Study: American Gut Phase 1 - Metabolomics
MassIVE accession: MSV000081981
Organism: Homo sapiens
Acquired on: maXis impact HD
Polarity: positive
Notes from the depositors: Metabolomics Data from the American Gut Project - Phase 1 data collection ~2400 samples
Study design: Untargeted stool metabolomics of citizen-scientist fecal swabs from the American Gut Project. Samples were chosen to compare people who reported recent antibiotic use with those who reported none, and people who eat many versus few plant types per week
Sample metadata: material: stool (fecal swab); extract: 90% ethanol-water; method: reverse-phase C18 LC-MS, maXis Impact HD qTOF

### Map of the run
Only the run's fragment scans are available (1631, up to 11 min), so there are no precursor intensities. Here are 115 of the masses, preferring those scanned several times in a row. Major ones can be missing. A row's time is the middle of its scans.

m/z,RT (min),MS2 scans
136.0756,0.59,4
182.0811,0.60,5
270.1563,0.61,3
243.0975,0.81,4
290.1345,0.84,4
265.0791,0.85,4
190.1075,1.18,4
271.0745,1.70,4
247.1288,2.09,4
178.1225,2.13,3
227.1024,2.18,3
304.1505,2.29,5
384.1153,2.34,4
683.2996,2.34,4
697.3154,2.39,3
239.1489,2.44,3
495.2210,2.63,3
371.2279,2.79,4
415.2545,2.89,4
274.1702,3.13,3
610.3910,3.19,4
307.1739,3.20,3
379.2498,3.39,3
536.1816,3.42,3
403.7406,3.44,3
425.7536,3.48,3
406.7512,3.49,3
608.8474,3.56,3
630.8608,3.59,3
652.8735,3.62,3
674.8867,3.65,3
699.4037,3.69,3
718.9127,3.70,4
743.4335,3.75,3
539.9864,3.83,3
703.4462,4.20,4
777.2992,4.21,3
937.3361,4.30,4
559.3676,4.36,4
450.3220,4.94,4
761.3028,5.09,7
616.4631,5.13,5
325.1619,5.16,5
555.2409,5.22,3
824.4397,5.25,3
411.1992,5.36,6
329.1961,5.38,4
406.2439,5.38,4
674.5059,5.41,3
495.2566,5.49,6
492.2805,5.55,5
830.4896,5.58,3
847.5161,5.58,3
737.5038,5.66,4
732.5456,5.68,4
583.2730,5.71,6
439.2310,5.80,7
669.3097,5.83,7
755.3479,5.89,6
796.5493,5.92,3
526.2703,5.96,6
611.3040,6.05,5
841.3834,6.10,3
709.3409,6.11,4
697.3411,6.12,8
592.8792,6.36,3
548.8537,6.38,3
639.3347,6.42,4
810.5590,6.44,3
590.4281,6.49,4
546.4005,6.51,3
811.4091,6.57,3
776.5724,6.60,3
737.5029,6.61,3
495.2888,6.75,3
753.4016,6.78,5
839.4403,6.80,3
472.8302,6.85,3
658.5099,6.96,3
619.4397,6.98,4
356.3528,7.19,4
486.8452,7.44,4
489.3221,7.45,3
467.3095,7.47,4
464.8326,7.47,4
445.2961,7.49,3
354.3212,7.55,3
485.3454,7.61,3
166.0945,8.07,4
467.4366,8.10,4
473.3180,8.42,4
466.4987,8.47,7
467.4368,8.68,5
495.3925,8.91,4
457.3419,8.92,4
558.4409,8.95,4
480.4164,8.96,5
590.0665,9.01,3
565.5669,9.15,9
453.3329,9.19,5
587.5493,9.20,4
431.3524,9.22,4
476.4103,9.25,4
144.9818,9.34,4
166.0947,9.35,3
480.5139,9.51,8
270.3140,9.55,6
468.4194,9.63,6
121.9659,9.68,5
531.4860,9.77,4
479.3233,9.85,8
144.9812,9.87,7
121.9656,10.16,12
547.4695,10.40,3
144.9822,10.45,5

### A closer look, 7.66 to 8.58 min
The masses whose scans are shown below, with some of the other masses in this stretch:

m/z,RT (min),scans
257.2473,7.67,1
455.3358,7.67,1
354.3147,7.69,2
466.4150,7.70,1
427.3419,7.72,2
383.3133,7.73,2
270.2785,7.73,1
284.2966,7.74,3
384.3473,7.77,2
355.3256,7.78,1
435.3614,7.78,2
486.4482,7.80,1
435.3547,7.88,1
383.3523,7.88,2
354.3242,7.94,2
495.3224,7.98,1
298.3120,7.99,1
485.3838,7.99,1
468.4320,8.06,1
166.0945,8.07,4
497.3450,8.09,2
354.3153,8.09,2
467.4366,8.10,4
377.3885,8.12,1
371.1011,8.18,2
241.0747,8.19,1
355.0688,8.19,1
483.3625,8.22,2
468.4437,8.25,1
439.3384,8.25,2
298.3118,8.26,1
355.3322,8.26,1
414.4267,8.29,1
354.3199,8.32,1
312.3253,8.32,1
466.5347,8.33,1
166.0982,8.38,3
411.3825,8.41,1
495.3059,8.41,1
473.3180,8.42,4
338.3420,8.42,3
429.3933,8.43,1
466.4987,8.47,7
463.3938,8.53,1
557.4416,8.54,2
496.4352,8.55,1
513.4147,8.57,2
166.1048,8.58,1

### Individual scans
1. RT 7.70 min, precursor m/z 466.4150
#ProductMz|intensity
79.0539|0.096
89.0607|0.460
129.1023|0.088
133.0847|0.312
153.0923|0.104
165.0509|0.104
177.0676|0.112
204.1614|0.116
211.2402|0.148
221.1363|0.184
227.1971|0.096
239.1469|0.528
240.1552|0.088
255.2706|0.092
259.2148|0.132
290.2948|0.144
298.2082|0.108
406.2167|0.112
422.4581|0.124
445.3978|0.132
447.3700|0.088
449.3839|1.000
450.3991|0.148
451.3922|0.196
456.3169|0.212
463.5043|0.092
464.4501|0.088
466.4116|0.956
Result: Low-mass fragments fit 129.1023 C6H13N2O+, 79.0539 C6H7+.

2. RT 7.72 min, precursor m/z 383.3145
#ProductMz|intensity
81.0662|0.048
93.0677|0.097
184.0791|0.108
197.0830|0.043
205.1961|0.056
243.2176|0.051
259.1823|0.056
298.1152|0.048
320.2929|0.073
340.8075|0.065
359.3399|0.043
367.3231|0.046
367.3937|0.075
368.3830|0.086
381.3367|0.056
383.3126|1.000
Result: Best ion formula, uncertain: C21H44NaO4+. Another ion of the same compound would help confirm this.

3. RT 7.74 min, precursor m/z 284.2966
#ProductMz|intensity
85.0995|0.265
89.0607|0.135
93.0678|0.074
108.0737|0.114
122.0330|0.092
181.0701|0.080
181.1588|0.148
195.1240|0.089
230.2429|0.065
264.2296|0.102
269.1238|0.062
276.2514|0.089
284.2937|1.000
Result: Best ion formula, uncertain: C18H38NO+. This scan alone may not settle the call.

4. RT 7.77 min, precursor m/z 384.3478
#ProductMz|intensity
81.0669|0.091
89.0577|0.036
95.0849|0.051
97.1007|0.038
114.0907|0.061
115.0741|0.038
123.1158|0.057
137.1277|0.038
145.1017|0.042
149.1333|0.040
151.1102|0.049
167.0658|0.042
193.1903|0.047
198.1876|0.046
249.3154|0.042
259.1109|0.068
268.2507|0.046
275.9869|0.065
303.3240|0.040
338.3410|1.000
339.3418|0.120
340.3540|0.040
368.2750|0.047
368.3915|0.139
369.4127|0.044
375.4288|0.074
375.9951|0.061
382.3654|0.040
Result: Ion C23H46NO3+, likely [M+H]+ of C23H45NO3; structure open.
Peak assignments: 95.0849: C7H11+ | 114.0907: C6H12NO+ | 123.1158: C9H15+ | 145.1017: C11H13+ | 338.3410: C22H44NO+ (CH2O2 lost)

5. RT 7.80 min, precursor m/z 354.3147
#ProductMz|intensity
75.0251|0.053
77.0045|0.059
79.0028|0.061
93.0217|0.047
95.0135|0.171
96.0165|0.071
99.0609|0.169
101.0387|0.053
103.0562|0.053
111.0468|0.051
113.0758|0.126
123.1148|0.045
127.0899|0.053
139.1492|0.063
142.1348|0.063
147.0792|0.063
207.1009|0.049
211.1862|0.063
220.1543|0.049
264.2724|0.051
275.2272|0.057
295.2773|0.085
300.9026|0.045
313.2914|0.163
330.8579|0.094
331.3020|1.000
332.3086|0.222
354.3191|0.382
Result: Low-mass fragments fit 101.0387 C8H5+, 95.0135 C5H3O2+.

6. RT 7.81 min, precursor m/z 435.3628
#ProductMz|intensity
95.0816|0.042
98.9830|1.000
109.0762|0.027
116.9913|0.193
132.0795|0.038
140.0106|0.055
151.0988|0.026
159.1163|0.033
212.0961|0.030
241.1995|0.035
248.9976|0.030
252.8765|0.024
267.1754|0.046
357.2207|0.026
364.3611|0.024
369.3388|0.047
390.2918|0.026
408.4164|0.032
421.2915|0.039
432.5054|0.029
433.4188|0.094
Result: Tentatively Tris(2-ethylhexyl)phosphate, CCCCC(CC)COP(=O)(OCC(CC)CCCC)OCC(CC)CCCC (C24H51O4P, [M+H]+). Class: Organic phosphoric acids and derivatives.
Possible structures for C24H51O4P [M+H]+ (probability): Tris(2-ethylhexyl)phosphate, CCCCC(CC)COP(=O)(OCC(CC)CCCC)OCC(CC)CCCC: 65% | dodecyl dihexyl phosphate, CCCCCCCCCCCCOP(=O)(OCCCCCC)OCCCCCC: 5% | not listed: 30%
Peak assignments: 98.9830: H4O4P+

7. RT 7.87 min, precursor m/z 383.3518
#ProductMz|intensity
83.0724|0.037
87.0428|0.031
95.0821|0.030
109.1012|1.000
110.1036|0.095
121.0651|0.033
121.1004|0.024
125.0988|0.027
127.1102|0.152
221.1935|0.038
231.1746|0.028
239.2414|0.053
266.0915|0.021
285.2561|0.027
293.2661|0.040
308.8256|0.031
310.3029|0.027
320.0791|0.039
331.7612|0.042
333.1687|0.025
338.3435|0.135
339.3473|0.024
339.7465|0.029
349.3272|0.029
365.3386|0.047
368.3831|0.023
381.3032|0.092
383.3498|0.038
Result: Ion C24H47O3+, likely [M+H]+ of C24H46O3; structure open. This scan alone may not settle the call.
Peak assignments: 109.1012: C8H13+ | 365.3386: C24H45O2+ (H2O lost) | 383.3498: C24H47O3+ (precursor)

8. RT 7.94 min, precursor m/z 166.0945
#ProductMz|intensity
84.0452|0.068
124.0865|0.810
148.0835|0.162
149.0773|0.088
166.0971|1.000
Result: Ion C8H12N3O+, likely [M+H]+ of C8H11N3O; structure open.
Possible structures for C8H11N3O [M+H]+ (probability): N-(2,4-diaminophenyl)acetamide, CC(=O)Nc1ccc(N)cc1N: 7% | CC(=O)Nc1nc(N)ccc1C (in silico): 4% | CC(=O)Nc1ccc(C)c(N)n1 (in silico): 3% | CC(=O)Nc1cc(C)cc(N)n1 (in silico): 3% | not listed: 83%
Peak assignments: 84.0452: C4H6NO+ (C4H6N2 lost) | 124.0865: C6H10N3+ (C2H2O lost) | 166.0971: C8H12N3O+ (precursor)

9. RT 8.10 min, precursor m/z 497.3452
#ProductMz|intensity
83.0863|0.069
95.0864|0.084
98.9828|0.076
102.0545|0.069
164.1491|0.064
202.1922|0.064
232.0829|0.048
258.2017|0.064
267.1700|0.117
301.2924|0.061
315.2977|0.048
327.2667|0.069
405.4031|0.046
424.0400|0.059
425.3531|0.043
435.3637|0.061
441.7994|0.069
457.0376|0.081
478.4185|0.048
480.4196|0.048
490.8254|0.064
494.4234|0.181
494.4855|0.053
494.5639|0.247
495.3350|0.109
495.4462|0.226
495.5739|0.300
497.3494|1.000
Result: Low-mass fragments fit 102.0545 C4H8NO2+, 83.0863 C6H11+.

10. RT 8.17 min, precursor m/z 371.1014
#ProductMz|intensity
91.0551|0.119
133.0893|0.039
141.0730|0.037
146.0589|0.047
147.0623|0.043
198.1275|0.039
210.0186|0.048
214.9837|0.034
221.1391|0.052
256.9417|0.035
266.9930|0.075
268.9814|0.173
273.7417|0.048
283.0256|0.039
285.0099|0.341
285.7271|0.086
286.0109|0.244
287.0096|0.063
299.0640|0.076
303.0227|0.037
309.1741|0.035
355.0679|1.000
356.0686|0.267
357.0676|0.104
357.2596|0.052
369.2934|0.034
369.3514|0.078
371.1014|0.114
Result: Reads as siloxane background ion.

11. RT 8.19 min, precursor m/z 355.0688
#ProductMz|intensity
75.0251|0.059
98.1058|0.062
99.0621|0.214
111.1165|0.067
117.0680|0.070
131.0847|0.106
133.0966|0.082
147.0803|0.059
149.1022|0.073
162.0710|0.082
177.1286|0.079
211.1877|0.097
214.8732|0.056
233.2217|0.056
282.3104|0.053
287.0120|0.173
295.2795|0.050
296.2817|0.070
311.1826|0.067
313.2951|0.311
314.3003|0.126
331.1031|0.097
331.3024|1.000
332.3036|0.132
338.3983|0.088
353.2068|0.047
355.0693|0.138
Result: Low-mass fragments fit 133.0966 C5H13N2O2+, 131.0847 C10H11+, 111.1165 C8H15+.

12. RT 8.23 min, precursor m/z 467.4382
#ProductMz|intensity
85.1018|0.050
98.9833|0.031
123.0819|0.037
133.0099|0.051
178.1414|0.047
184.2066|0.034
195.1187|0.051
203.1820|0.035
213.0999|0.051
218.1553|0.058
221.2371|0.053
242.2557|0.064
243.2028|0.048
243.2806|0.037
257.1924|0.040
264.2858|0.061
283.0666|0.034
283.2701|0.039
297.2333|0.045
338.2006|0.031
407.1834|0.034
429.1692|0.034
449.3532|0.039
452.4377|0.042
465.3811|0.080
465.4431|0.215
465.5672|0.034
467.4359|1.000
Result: Low-mass fragments fit 85.1018 C6H13+.

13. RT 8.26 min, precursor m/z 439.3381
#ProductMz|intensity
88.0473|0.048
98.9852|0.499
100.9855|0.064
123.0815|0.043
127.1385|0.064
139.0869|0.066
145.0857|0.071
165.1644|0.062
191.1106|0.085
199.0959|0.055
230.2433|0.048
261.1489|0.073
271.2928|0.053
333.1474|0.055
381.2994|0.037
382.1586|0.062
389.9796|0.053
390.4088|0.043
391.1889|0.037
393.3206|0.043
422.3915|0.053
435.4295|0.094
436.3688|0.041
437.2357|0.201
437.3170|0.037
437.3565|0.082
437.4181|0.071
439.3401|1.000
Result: Low-mass fragments fit 165.1644 C12H21+, 139.0869 C7H11N2O+.

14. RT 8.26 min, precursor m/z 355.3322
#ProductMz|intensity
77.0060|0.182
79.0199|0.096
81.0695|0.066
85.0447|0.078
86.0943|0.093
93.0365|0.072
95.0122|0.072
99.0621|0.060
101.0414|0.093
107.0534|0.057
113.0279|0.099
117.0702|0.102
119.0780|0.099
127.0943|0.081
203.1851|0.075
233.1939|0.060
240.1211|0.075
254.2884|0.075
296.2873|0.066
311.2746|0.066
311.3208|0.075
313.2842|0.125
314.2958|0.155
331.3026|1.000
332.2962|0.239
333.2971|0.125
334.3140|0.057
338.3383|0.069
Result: Mass differences fit C3H6 to 313.2842. Low-mass fragments fit 117.0702 C9H9+, 95.0122 C5H3O2+, 81.0695 C6H9+.

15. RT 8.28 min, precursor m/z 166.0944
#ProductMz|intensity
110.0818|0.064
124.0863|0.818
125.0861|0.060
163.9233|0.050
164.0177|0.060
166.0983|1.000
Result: Best ion formula, uncertain: C10H13O2+. What was isolated is the M+1 isotope of that ion.

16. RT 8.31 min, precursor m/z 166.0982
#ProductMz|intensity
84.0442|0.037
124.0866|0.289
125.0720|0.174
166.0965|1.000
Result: Best ion formula, uncertain: C8H12N3O+. This scan alone may not settle the call.
Peak assignments: 84.0442: C4H6NO+ (C4H6N2 lost) | 124.0866: C6H10N3+ (C2H2O lost) | 166.0965: C8H12N3O+ (precursor)

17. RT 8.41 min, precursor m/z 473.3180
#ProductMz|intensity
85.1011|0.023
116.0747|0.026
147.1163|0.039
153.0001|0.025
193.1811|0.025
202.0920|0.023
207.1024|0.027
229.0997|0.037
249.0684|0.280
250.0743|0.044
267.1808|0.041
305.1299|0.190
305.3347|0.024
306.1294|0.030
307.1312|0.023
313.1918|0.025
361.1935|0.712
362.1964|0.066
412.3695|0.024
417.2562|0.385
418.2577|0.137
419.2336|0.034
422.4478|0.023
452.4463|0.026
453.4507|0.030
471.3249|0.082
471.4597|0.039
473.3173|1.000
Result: Ion C29H46O3P+, likely [M+H]+ of C29H45O3P; structure open. Class: Benzene and substituted derivatives.
Possible structures for C29H45O3P [M+H]+ (probability): CC(C)(C)c1ccc(OP(C)(=O)Oc2ccc(C(C)(C)C)cc2C(C)(C)C)c(C(C)(C)C)c1: 25% | bis(2,4-ditert-butylphenyl) methyl phosphite, COP(Oc1ccc(C(C)(C)C)cc1C(C)(C)C)Oc1ccc(C(C)(C)C)cc1C(C)(C)C: 14% | Cc1cc(C(C)(C)C)c(OP(O)Oc2ccc(C(C)(C)C)cc2C(C)(C)C)c(C(C)(C)C)c1: 11% | not listed: 50%
Peak assignments: 147.1163: C11H15+ | 305.1299: C17H22O3P+ | 361.1935: C21H30O3P+ | 417.2562: C25H38O3P+ (C4H8 lost) | 473.3173: C29H46O3P+ (precursor)

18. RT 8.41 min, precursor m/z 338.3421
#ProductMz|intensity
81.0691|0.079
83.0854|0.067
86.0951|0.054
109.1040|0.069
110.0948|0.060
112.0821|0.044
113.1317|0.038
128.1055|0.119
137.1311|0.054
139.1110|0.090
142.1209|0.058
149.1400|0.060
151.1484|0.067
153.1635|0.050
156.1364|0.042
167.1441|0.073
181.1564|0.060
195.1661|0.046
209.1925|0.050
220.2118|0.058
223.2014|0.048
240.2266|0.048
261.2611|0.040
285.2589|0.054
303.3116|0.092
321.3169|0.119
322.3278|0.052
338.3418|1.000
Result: The ion is C22H44NO+.

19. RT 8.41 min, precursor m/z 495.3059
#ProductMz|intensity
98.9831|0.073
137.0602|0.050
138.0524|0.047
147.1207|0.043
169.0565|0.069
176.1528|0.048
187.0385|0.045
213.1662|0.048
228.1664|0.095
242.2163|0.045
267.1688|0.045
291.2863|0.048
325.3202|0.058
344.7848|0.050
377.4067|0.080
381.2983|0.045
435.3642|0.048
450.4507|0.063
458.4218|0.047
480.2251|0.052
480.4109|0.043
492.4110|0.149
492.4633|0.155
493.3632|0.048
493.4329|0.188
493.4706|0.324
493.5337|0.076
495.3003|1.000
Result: Low-mass fragments fit 137.0602 C8H9O2+.

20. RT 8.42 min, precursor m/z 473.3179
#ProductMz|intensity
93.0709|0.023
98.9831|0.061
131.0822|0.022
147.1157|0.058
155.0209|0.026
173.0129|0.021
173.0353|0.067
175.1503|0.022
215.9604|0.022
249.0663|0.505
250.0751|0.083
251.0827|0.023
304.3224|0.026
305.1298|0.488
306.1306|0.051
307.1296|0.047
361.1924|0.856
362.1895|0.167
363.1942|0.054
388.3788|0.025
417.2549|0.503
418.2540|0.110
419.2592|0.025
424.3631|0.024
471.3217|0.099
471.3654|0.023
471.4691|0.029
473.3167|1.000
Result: Ion C29H46O3P+, likely [M+H]+ of C29H45O3P; structure open. Class: Benzene and substituted derivatives.
Possible structures for C29H45O3P [M+H]+ (probability): CC(C)(C)c1ccc(OP(C)(=O)Oc2ccc(C(C)(C)C)cc2C(C)(C)C)c(C(C)(C)C)c1: 25% | bis(2,4-ditert-butylphenyl) methyl phosphite, COP(Oc1ccc(C(C)(C)C)cc1C(C)(C)C)Oc1ccc(C(C)(C)C)cc1C(C)(C)C: 14% | Cc1cc(C(C)(C)C)c(OP(O)Oc2ccc(C(C)(C)C)cc2C(C)(C)C)c(C(C)(C)C)c1: 11% | not listed: 50%
Peak assignments: 147.1157: C11H15+ | 173.0353: C7H10O3P+ | 249.0663: C13H14O3P+ | 305.1298: C17H22O3P+ | 361.1924: C21H30O3P+ | 417.2549: C25H38O3P+ (C4H8 lost) | 473.3167: C29H46O3P+ (precursor)

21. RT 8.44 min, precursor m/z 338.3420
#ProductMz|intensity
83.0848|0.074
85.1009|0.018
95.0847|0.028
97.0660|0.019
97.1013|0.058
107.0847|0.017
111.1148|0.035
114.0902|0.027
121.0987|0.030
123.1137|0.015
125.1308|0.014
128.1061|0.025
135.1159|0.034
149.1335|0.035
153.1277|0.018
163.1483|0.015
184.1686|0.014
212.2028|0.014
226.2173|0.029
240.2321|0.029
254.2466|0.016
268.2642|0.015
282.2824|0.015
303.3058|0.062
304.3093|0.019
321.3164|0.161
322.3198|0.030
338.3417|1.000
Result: Ion C22H44NO+, likely [M+H]+ of C22H43NO; structure open. Class: Fatty Acyls.
Peak assignments: 83.0848: C6H11+ | 85.1009: C6H13+ | 95.0847: C7H11+ | 97.1013: C7H13+ | 107.0847: C8H11+ | 114.0902: C6H12NO+ | 128.1061: C7H14NO+ | 135.1159: C10H15+ | 153.1277: C10H17O+ | 163.1483: C12H19+ | 184.1686: C11H22NO+ | 226.2173: C14H28NO+ | 240.2321: C15H30NO+ (C7H14 lost) | 254.2466: C16H32NO+ (C6H12 lost) | 268.2642: C17H34NO+ (C5H10 lost) | 303.3058: C22H39+ (H2O + NH3 lost) | 321.3164: C22H41O+ (NH3 lost) | 338.3417: C22H44NO+ (precursor)

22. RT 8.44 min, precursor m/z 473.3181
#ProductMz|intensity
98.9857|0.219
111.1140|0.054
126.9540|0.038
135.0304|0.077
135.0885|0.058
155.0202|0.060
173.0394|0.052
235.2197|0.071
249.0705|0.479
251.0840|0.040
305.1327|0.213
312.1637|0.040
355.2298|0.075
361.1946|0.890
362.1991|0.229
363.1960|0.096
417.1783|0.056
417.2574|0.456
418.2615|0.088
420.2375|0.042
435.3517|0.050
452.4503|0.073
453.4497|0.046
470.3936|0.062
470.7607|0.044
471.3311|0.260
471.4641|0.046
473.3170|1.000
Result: The ion is C29H46O3P+. This scan alone may not settle the call.

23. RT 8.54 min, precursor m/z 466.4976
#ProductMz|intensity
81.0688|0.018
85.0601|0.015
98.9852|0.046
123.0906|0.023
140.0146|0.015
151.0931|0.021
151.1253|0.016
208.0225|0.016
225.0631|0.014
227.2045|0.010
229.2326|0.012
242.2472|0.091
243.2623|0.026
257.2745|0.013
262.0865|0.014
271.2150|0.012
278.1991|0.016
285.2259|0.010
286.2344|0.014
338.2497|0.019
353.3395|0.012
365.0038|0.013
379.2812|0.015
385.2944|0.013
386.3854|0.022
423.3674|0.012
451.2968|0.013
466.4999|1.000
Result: Best ion formula, uncertain: C31H64NO+.

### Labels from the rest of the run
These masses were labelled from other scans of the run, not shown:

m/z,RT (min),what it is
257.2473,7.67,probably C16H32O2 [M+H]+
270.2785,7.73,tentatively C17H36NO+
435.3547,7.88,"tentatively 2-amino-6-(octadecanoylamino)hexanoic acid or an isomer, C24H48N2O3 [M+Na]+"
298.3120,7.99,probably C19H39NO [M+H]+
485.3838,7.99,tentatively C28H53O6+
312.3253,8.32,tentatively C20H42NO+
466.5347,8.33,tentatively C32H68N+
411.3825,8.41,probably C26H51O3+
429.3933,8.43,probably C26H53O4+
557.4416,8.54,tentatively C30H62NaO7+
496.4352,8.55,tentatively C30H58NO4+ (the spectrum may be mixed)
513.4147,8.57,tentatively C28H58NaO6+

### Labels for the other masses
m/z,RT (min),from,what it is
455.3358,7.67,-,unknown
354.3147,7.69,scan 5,unknown
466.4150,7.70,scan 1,unknown
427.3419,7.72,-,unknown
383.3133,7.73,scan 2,tentatively C21H44NaO4+
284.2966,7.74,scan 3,tentatively C18H38NO+
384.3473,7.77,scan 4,probably C23H45NO3 [M+H]+
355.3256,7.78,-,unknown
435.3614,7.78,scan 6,"tentatively Tris(2-ethylhexyl)phosphate, C24H51O4P [M+H]+, usually a lab contaminant"
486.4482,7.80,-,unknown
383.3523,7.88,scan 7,probably C24H46O3 [M+H]+
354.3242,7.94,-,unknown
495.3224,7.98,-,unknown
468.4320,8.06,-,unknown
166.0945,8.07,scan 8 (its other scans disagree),probably C8H11N3O [M+H]+
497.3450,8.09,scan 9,unknown
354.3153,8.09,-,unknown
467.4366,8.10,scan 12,unknown
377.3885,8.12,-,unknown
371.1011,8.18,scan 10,probably a siloxane background ion
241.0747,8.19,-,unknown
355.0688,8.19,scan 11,unknown
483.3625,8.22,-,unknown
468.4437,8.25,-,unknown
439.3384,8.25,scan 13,unknown
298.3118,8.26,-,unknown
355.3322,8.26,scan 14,unknown
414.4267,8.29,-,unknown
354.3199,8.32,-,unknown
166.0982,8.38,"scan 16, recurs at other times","tentatively C8H12N3O+ (perhaps background, or a peak's tail)"
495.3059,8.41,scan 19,unknown
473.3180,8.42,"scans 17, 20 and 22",probably C29H45O3P [M+H]+
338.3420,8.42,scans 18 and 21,probably C22H43NO [M+H]+
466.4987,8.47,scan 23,tentatively C31H64NO+
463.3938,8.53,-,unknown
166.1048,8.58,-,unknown